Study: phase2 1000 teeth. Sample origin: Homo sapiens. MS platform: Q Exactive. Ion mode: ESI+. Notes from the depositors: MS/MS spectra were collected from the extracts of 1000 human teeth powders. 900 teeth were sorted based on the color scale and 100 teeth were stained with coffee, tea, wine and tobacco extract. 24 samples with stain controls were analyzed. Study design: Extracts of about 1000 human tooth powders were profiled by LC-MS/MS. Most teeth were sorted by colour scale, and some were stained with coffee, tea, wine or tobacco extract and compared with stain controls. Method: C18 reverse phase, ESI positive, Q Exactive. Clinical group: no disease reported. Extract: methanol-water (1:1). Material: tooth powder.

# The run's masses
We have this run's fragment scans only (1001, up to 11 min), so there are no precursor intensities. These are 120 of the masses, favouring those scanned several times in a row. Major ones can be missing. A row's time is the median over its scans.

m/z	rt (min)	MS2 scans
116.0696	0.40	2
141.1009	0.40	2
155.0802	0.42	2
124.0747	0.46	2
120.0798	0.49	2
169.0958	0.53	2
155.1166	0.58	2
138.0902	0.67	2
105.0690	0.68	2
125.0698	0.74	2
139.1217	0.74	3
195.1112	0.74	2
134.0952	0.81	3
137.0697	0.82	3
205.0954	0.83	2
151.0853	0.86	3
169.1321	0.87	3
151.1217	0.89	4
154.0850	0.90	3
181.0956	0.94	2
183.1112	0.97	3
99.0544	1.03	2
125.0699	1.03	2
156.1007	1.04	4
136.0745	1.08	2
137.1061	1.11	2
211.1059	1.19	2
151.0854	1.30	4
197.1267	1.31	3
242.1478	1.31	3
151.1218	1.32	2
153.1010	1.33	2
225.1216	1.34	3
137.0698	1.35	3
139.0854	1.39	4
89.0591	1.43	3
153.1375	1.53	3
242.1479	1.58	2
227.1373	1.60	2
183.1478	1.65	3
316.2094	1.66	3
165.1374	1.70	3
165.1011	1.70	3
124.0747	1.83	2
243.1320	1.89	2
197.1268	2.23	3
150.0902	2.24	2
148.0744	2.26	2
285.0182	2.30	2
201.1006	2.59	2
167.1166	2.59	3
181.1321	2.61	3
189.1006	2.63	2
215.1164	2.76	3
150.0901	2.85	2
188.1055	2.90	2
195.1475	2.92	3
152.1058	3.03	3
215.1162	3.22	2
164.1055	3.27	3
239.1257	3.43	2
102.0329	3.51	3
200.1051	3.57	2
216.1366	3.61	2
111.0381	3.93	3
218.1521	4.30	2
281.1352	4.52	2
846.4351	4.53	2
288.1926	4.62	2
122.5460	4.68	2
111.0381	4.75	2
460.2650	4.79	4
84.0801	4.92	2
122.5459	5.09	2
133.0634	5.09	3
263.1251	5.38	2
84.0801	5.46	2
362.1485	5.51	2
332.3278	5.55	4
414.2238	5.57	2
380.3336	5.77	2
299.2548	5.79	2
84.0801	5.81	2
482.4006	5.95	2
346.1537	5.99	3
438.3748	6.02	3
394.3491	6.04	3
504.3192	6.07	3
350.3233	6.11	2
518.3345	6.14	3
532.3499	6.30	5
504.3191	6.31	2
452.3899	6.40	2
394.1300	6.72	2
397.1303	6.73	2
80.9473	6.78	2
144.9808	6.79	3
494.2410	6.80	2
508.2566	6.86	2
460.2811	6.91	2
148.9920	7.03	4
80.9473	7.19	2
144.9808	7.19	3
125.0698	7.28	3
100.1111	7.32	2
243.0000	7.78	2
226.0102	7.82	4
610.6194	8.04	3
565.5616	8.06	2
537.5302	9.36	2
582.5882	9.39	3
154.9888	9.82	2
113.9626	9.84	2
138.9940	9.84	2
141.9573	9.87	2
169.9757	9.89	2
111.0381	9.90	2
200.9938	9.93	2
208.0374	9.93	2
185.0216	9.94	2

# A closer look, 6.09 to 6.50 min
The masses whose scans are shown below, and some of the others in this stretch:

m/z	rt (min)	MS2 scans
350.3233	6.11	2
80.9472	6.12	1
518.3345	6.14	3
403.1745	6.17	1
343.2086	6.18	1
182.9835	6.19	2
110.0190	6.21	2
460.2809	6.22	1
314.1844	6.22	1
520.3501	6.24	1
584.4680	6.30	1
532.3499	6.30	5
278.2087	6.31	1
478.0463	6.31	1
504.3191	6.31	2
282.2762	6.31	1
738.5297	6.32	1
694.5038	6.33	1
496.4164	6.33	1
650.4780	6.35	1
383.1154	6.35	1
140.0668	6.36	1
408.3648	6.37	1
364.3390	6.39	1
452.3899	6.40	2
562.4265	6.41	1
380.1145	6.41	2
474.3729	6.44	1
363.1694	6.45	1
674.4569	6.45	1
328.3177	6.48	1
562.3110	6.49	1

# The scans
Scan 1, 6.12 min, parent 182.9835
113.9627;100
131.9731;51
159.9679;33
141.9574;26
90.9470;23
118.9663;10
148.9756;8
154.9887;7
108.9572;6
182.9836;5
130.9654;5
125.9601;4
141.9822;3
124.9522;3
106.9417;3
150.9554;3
Likely inorganic or metal-containing ion.

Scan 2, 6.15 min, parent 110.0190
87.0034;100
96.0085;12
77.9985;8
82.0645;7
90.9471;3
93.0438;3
Likely inorganic or metal-containing ion. This scan alone may not settle the call.

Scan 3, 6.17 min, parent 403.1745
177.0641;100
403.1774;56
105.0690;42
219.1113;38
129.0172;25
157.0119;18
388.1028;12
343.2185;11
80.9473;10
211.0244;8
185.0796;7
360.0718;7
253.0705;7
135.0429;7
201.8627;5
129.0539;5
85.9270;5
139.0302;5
Formula candidates: C21H28N2O4P+ 0.08. Fragments with one fitting formula: 157.0119 C6H5O5+, 129.0172 C5H5O4+, 105.0690 C8H9+.

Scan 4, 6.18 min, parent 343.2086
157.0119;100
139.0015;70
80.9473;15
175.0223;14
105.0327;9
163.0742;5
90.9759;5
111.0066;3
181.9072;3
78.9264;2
Likely formula C18H30O6 ([M+H]+, ion C18H31O6+).
Peaks: m/z 105.0327 C7H5O+ | m/z 157.0119 C6H5O5+ | m/z 163.0742 C10H11O2+ | m/z 175.0223 C6H7O6+

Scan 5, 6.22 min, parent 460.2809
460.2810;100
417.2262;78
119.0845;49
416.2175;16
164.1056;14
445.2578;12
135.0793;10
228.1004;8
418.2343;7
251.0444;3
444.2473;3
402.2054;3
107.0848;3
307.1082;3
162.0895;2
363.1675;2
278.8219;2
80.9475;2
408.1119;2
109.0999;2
Formula candidates: C30H38NO3+ 0.83. If right, neutral C30H37NO3, [M+H]+. Under C30H38NO3+: fragments: 418.2343 C27H32NO3+, 416.2175 C27H30NO3+, 228.1004 C14H14NO2+, 164.1056 C10H14NO+, 135.0793 C9H11O+, 119.0845 C9H11+.

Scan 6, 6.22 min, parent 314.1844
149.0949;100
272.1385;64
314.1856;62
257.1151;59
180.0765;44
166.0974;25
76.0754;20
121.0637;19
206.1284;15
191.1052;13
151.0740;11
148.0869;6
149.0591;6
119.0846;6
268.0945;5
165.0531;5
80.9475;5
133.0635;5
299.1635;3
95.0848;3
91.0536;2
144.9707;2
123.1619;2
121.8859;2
Losses from the precursor: C3H6 to 272.1385. Fragments with one fitting formula: 149.0949 C10H13O+, 121.0637 C8H9O+, 119.0846 C9H11+, 76.0754 C3H10NO+.

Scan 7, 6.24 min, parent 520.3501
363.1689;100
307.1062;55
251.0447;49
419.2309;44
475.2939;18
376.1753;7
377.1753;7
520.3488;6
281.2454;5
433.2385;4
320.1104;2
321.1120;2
[M+NH4]+ of C30H47O4P; best candidate, uncertain: bis(2,4-ditert-butylphenyl) ethyl phosphate, CCOP(=O)(Oc1ccc(C(C)(C)C)cc1C(C)(C)C)Oc1ccc(C(C)(C)C)cc1C(C)(C)C.
Peaks: m/z 251.0447 C12H12O4P+ | m/z 307.1062 C16H20O4P+ | m/z 363.1689 C20H28O4P+ | m/z 419.2309 C24H36O4P+ | m/z 475.2939 C28H44O4P+ (C2H7N lost) | m/z 520.3488 C30H51NO4P+ (precursor)
Ranked candidates for C30H47O4P [M+NH4]+: bis(2,4-ditert-butylphenyl) ethyl phosphate, CCOP(=O)(Oc1ccc(C(C)(C)C)cc1C(C)(C)C)Oc1ccc(C(C)(C)C)cc1C(C)(C)C, p=64% | not listed, p=36%

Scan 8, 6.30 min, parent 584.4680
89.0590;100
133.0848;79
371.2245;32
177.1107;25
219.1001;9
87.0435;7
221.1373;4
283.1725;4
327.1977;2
[M+NH4]+ of C30H62O9; a weak lead is CCCCCCCCCCCCCCOCCOCCOCCOCCOCCOCCOCCOCCO or something close to it. Likely class: Organooxygen compounds.
Peaks: m/z 87.0435 C4H7O2+ | m/z 89.0590 C4H9O2+ | m/z 133.0848 C6H13O3+ | m/z 177.1107 C8H17O4+ | m/z 219.1001 C13H15O3+ | m/z 221.1373 C10H21O5+ | m/z 283.1725 C12H27O7+ | m/z 371.2245 C16H35O9+

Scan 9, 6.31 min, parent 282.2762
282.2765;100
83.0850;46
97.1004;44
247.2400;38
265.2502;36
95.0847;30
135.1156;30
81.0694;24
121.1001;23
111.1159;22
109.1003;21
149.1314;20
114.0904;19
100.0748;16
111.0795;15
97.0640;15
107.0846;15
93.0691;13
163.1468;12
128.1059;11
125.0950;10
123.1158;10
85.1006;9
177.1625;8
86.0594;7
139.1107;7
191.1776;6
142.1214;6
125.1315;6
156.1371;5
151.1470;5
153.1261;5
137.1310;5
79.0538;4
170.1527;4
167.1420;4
Likely formula C18H35NO ([M+H]+, ion C18H36NO+). Likely class: Fatty Acyls.
Peaks: m/z 79.0538 C6H7+ | m/z 81.0694 C6H9+ | m/z 83.0850 C6H11+ | m/z 85.1006 C6H13+ | m/z 86.0594 C4H8NO+ | m/z 93.0691 C7H9+ | m/z 95.0847 C7H11+ | m/z 97.0640 C6H9O+ | m/z 97.1004 C7H13+ | m/z 100.0748 C5H10NO+ | m/z 107.0846 C8H11+ | m/z 109.1003 C8H13+ | m/z 111.0795 C7H11O+ | m/z 111.1159 C8H15+ | m/z 114.0904 C6H12NO+ | m/z 121.1001 C9H13+ | m/z 123.1158 C9H15+ | m/z 125.0950 C8H13O+ | m/z 125.1315 C9H17+ | m/z 128.1059 C7H14NO+ | m/z 135.1156 C10H15+ | m/z 137.1310 C10H17+ | m/z 139.1107 C9H15O+ | m/z 142.1214 C8H16NO+ | m/z 149.1314 C11H17+ | m/z 151.1470 C11H19+ | m/z 153.1261 C10H17O+ | m/z 156.1371 C9H18NO+ | m/z 167.1420 C11H19O+ | m/z 170.1527 C10H20NO+ | m/z 247.2400 C18H31+ (H2O + NH3 lost) | m/z 265.2502 C18H33O+ (NH3 lost) | m/z 282.2765 C18H36NO+ (precursor)

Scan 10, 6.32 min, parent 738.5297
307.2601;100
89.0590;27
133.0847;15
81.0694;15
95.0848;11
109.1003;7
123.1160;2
[M+NH4]+ of C38H72O12; a weak lead is CCCCCC=CCC=CCCCCCCCC(=O)OCCOCCOCCOCCOCCOCCOCCOCCOCCOCCO or something close to it.
Peaks: m/z 81.0694 C6H9+ | m/z 89.0590 C4H9O2+ | m/z 95.0848 C7H11+ | m/z 109.1003 C8H13+ | m/z 133.0847 C6H13O3+ | m/z 307.2601 C20H35O2+

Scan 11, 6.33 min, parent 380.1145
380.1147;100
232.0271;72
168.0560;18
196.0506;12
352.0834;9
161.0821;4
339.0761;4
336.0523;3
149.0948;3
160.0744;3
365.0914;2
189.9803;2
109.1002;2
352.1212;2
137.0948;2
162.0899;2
Formula candidates: C20H24Cl2NO2+ 0.85. If right, neutral C20H23Cl2NO2, [M+H]+. Under C20H24Cl2NO2+: assigned ions: 352.0834 C18H20Cl2NO2+, 336.0523 C17H16Cl2NO2+, 232.0271 C10H12Cl2NO+, 196.0506 C10H11ClNO+, 168.0560 C9H11ClN+, 149.0948 C10H13O+. Losses from the precursor: C2H4 to 352.0834.

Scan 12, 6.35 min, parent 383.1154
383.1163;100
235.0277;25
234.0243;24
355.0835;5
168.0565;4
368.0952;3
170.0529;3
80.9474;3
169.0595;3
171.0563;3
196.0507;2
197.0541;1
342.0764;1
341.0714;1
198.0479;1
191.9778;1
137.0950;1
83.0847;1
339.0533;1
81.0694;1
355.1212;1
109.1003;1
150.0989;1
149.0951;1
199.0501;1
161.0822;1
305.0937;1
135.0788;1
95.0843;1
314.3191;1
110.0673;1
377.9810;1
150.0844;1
Losses from the precursor: C2H4 to 355.0835. Fragments with one fitting formula: 169.0595 C7H9N2O3+.

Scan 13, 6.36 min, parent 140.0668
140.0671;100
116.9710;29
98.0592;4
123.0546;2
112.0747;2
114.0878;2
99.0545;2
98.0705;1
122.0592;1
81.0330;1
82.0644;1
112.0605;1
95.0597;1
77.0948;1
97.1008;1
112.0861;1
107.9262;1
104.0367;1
Likely inorganic or metal-containing ion. This scan alone may not settle the call.

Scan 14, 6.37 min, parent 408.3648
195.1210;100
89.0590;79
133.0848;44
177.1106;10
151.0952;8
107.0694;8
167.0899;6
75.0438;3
[M+NH4]+ of C22H46O5; a weak lead is 2-[2-[2-(2-tetradecoxyethoxy)ethoxy]ethoxy]ethanol, CCCCCCCCCCCCCCOCCOCCOCCOCCO or something close to it. Likely class: Organooxygen compounds.
Peaks: m/z 107.0694 C4H11O3+ | m/z 151.0952 C6H15O4+ | m/z 167.0899 C6H15O5+ | m/z 195.1210 C8H19O5+

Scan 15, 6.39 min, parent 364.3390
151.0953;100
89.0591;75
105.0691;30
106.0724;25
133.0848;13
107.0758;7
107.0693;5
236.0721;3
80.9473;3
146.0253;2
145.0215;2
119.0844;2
[M+NH4]+ of C20H42O4; a weak lead is 2-[2-(2-tetradecoxyethoxy)ethoxy]ethanol, CCCCCCCCCCCCCCOCCOCCOCCO or something close to it. Likely class: Organooxygen compounds. This scan alone may not settle the call.
Peaks: m/z 105.0691 C8H9+ | m/z 107.0693 C4H11O3+ | m/z 151.0953 C6H15O4+

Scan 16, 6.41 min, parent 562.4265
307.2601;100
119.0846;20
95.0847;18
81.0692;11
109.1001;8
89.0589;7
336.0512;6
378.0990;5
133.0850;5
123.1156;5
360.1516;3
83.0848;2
[M+NH4]+ of C30H56O8; a weak lead is CCCCCC=CCC=CCCCCCCCC(=O)OCCOCCOCCOCCOCCOCCO or something close to it. Likely class: Fatty Acyls.
Peaks: m/z 81.0692 C6H9+ | m/z 95.0847 C7H11+ | m/z 109.1001 C8H13+ | m/z 119.0846 C9H11+ | m/z 123.1156 C9H15+ | m/z 307.2601 C20H35O2+

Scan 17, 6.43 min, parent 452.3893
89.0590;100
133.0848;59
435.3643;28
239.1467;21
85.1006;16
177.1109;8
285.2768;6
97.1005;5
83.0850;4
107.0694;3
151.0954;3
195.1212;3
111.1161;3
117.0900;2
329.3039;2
[M+NH4]+ of C24H50O6; a weak lead is CCCCCCCCCCCCCCOCCOCCOCCOCCOCCO or something close to it. Likely class: Organooxygen compounds.
Peaks: m/z 83.0850 C6H11+ | m/z 85.1006 C6H13+ | m/z 97.1005 C7H13+ | m/z 239.1467 C10H23O6+ | m/z 435.3643 C24H51O6+ (NH3 lost)

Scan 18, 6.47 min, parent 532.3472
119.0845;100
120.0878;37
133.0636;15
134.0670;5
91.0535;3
[M+NH4]+ of C24H50O9S; a weak lead is CCCCCCCCCCCCCCOCCOCCOCCOCCOCCOS(=O)(=O)O or something close to it. This scan alone may not settle the call.
Peaks: m/z 119.0845 C9H11+ | m/z 133.0636 C9H9O+

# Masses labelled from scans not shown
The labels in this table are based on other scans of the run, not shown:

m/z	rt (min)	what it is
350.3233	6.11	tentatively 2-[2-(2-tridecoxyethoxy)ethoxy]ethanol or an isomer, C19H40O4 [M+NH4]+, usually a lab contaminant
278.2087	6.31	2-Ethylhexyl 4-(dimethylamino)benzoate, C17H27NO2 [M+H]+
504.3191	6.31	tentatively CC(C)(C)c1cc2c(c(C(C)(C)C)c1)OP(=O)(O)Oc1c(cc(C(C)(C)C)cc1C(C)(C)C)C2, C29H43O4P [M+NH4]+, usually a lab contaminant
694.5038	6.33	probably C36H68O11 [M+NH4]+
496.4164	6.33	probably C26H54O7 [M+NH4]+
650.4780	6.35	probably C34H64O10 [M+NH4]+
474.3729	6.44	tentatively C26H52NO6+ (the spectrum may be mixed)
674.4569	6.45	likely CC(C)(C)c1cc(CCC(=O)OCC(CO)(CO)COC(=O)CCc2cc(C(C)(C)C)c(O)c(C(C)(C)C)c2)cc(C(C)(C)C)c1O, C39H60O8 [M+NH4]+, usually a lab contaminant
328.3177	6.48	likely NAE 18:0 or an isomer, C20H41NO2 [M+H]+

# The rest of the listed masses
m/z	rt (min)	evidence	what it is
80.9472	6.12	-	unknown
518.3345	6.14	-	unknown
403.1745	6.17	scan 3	unknown
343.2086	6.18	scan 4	probably C18H30O6 [M+H]+
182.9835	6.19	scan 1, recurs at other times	probably an inorganic or metal-containing ion (perhaps background, or a peak's tail)
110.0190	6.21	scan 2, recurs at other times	probably an inorganic or metal-containing ion (perhaps background, or a peak's tail)
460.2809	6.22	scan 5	unknown
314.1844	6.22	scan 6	unknown
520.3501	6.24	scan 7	tentatively bis(2,4-ditert-butylphenyl) ethyl phosphate, C30H47O4P [M+NH4]+, usually a lab contaminant
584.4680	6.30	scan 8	tentatively CCCCCCCCCCCCCCOCCOCCOCCOCCOCCOCCOCCOCCO or an isomer, C30H62O9 [M+NH4]+, usually a lab contaminant
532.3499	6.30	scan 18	tentatively CCCCCCCCCCCCCCOCCOCCOCCOCCOCCOS(=O)(=O)O or an isomer, C24H50O9S [M+NH4]+, usually a lab contaminant
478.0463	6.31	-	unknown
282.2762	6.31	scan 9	probably C18H35NO [M+H]+
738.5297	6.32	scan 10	tentatively CCCCCC=CCC=CCCCCCCCC(=O)OCCOCCOCCOCCOCCOCCOCCOCCOCCOCCO or an isomer, C38H72O12 [M+NH4]+, usually a lab contaminant
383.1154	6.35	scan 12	unknown
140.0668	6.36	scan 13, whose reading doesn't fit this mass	unknown
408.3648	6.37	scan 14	tentatively 2-[2-[2-(2-tetradecoxyethoxy)ethoxy]ethoxy]ethanol or an isomer, C22H46O5 [M+NH4]+, usually a lab contaminant
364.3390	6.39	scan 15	tentatively 2-[2-(2-tetradecoxyethoxy)ethoxy]ethanol or an isomer, C20H42O4 [M+NH4]+, usually a lab contaminant
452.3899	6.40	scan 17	tentatively CCCCCCCCCCCCCCOCCOCCOCCOCCOCCO or an isomer, C24H50O6 [M+NH4]+, usually a lab contaminant
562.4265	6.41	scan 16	tentatively CCCCCC=CCC=CCCCCCCCC(=O)OCCOCCOCCOCCOCCOCCO or an isomer, C30H56O8 [M+NH4]+, usually a lab contaminant
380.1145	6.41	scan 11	unknown
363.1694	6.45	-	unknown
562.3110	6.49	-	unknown